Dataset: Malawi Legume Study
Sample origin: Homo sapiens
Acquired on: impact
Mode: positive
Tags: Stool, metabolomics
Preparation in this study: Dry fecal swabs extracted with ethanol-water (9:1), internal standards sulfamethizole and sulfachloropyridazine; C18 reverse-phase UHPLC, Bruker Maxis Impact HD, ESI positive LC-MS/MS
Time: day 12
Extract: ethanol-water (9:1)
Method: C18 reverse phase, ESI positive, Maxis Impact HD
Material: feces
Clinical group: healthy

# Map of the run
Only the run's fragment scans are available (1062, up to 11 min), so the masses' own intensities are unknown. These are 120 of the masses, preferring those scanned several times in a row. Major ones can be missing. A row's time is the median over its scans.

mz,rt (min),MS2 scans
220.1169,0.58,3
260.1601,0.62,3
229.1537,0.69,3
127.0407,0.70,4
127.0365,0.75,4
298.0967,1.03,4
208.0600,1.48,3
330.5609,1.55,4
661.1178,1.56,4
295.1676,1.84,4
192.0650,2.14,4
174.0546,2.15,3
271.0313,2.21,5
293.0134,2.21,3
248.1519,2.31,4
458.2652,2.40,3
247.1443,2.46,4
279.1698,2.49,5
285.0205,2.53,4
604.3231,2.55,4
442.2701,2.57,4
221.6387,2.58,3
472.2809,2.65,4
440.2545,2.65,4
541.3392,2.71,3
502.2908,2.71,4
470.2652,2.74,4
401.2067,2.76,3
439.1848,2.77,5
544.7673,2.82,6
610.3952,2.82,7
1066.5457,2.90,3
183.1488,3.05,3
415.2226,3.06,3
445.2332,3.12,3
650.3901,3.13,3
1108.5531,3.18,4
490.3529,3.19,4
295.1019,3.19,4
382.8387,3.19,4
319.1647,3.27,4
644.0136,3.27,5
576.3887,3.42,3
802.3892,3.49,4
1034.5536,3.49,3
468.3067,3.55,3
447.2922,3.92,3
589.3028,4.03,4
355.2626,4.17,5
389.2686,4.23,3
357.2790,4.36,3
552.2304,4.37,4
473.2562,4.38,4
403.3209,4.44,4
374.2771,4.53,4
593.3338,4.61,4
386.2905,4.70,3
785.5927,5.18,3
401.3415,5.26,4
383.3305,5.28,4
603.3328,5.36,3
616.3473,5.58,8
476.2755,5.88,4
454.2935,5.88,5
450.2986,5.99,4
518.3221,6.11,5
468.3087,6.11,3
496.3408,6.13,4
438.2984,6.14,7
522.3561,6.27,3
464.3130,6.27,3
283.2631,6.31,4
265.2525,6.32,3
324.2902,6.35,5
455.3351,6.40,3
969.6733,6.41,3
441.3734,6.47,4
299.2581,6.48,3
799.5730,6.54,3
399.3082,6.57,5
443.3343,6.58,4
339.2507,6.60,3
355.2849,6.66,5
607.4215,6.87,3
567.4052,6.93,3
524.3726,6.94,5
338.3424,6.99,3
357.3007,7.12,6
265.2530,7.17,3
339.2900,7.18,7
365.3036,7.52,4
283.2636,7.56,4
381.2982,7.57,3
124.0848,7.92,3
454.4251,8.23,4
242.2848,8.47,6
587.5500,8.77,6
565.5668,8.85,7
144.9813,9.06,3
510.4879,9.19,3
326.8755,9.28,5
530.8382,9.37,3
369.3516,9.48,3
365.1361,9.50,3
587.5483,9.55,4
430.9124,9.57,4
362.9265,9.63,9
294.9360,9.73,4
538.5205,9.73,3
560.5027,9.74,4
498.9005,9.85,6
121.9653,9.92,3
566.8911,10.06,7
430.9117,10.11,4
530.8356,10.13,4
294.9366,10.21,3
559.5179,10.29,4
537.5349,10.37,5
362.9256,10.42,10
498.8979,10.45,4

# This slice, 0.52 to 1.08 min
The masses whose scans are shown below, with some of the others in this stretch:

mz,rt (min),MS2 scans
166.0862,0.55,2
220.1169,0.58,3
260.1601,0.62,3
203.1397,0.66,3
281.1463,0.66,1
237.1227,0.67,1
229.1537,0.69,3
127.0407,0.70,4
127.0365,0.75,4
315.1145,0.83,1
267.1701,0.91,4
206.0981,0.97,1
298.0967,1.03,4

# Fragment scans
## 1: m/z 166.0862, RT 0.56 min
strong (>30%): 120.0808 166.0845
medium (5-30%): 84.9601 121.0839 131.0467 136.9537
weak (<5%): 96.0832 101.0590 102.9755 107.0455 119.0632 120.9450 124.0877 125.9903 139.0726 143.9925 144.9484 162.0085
Neutral losses: CH2O2 to 120.0808. Low-mass fragments fit 120.0808 C8H10N+. Ranked ion formulas (unconfirmed): C9H12NO2+ 0.70. If right, neutral C9H11NO2, [M+H]+. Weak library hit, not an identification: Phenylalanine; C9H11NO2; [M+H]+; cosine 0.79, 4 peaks.

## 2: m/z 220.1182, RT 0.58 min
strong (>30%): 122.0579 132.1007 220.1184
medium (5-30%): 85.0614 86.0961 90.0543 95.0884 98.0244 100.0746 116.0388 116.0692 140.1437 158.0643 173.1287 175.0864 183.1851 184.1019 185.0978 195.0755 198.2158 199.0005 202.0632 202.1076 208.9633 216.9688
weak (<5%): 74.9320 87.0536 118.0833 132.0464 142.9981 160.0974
Neutral losses: H2O to 202.1076. Ion C9H18NO5+, likely [M+H]+ of C9H17NO5; structure open.

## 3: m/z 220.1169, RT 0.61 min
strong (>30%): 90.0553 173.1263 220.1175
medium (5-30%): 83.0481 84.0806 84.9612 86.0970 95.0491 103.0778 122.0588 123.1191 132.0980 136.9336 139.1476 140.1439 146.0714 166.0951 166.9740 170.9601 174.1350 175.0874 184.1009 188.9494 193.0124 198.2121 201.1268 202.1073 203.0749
Neutral losses: H2O to 202.1073. Composition C9H18NO5+; not identified further. A better scan would help confirm this.

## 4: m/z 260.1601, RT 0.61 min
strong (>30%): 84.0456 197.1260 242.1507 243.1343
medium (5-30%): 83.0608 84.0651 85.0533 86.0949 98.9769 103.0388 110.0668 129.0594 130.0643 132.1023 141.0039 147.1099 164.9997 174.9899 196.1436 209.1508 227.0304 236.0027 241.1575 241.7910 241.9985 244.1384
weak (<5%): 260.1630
Neutral losses: NH3 to 243.1343, H2O to 242.1507, CH2O2 + H2O to 196.1436. Ion C11H22N3O4+, likely [M+H]+ of C11H21N3O4; structure open. A better scan would help confirm this. Confidence 0.70.

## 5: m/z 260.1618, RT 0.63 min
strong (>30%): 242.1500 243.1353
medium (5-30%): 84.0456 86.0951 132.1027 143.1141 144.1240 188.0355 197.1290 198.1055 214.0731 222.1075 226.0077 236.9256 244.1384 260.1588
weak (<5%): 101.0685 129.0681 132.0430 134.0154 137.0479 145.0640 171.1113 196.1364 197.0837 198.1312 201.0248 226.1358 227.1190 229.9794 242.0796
Neutral losses: NH3 to 243.1353. Ion C11H22N3O4+, likely [M+H]+ of C11H21N3O4; structure open. A better scan would help confirm this. Confidence 0.75.

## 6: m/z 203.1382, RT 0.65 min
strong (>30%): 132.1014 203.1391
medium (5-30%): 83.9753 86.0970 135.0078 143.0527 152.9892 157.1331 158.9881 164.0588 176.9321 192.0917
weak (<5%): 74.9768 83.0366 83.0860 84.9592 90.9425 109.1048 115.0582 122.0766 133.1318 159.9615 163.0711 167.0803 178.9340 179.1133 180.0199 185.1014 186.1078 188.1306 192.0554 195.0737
Neutral losses: CH2O2 to 157.1331. Peaks explained: 157.1331 C8H17N2O+, 132.1014 C6H14NO2+. Ion formula probably C9H19N2O3+. Confidence 0.57.
Structure candidates for C9H18N2O3 [M+H]+, most likely first: Ala-Ile, CCC(C)C(NC(=O)C(C)N)C(=O)O 0.21; Ala-Leu, CC(C)CC(NC(=O)C(C)N)C(=O)O 0.14; not listed 0.65

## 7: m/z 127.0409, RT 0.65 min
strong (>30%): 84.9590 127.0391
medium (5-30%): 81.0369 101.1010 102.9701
Reads as inorganic or metal-containing ion. A better scan would help confirm this. Confidence 0.78.

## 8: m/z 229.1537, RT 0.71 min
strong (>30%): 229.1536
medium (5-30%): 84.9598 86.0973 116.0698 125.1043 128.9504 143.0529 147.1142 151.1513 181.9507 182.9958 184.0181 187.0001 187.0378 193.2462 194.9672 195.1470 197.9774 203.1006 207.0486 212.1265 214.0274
Neutral losses: NH3 to 212.1265. Composition C11H21N2O3+; not identified further. A better scan would help confirm this.

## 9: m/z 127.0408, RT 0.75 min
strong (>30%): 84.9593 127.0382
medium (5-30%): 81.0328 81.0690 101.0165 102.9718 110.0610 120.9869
Reads as inorganic or metal-containing ion. Confidence 0.80.

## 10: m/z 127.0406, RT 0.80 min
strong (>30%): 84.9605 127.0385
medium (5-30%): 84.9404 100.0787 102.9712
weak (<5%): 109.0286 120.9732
Reads as inorganic or metal-containing ion. Confidence 0.80.

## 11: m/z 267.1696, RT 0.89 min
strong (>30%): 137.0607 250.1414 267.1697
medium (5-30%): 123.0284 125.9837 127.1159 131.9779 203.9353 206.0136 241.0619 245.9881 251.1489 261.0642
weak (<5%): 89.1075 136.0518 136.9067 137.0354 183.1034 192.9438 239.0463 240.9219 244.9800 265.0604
Ion formula probably C14H23N2O3+. A better scan would help confirm this.

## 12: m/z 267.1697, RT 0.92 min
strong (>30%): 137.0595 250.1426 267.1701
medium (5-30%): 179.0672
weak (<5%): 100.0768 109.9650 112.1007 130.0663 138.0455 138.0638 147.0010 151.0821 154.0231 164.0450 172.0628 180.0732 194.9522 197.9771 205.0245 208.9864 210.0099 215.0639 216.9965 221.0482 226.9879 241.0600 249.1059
Neutral losses: NH3 to 250.1426. [M+H]+ of C14H22N2O3; best candidate, uncertain: COc1cc(CCC(=O)NCCCCN)ccc1O. Confidence 0.63. Likely class: Phenols.
Structure candidates for C14H22N2O3 [M+H]+, most likely first: COc1cc(CCC(=O)NCCCCN)ccc1O 0.63; not listed 0.37

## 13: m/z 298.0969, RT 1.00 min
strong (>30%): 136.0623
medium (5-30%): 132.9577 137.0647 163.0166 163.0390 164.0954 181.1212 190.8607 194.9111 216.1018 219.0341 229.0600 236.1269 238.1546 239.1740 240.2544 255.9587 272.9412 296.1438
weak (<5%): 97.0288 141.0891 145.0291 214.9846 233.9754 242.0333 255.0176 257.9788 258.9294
Ion C11H16N5O3S+, likely [M+H]+ of C11H15N5O3S; structure open. Confidence 0.90.
Structure candidates for C11H15N5O3S [M+H]+, most likely first: 5'-methylthioadenosine, CSCC1OC(n2cnc3c(N)ncnc32)C(O)C1O 0.26; CC1(n2cnc3c(N)ncnc32)OC(CO)C(O)C1S 0.03; not listed 0.71

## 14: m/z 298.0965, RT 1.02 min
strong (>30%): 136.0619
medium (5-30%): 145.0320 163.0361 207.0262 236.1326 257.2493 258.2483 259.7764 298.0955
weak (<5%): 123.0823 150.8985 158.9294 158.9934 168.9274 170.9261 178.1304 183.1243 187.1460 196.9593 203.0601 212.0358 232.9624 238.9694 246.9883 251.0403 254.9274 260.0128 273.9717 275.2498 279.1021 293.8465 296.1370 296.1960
Fragments: 203.0601 C6H11N4O2S+, 145.0320 C6H9O2S+, 136.0619 C5H6N5+. [M+H]+ of C11H15N5O3S; best candidate, uncertain: 5'-methylthioadenosine, CSCC1OC(n2cnc3c(N)ncnc32)C(O)C1O. Confidence 0.56.
Structure candidates for C11H15N5O3S [M+H]+, most likely first: 5'-methylthioadenosine, CSCC1OC(n2cnc3c(N)ncnc32)C(O)C1O 0.56; CSC1C(O)C(CO)OC1n1cnc2c(N)ncnc21 0.03; not listed 0.41

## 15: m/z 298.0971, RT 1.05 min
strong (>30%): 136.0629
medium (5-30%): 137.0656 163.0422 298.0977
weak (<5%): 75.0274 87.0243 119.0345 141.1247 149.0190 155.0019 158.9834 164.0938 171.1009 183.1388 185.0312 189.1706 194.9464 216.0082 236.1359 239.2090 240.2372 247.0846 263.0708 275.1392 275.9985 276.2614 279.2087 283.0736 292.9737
[M+H]+ of C11H15N5O3S; best candidate, uncertain: 5'-methylthioadenosine, CSCC1OC(n2cnc3c(N)ncnc32)C(O)C1O. A better scan would help confirm this. Confidence 0.52.
Structure candidates for C11H15N5O3S [M+H]+, most likely first: 5'-methylthioadenosine, CSCC1OC(n2cnc3c(N)ncnc32)C(O)C1O 0.52; CSC1C(O)C(CO)OC1n1cnc2c(N)ncnc21 0.12; CC1(n2cnc3c(N)ncnc32)OC(CO)C(O)C1S 0.05; not listed 0.31

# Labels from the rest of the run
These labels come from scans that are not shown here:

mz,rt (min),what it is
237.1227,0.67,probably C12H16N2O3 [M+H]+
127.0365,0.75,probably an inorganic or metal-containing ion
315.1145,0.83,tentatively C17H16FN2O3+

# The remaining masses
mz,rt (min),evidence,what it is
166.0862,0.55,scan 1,unknown
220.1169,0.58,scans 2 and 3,probably C9H17NO5 [M+H]+
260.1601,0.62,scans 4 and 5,probably C11H21N3O4 [M+H]+
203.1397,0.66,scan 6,tentatively C9H19N2O3+
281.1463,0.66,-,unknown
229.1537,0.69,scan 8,probably C11H21N2O3+
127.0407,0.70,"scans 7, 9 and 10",probably an inorganic or metal-containing ion
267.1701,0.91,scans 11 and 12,"tentatively COc1cc(CCC(=O)NCCCCN)ccc1O, C14H22N2O3 [M+H]+"
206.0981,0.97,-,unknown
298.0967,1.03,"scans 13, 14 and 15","tentatively 5'-methylthioadenosine, C11H15N5O3S [M+H]+"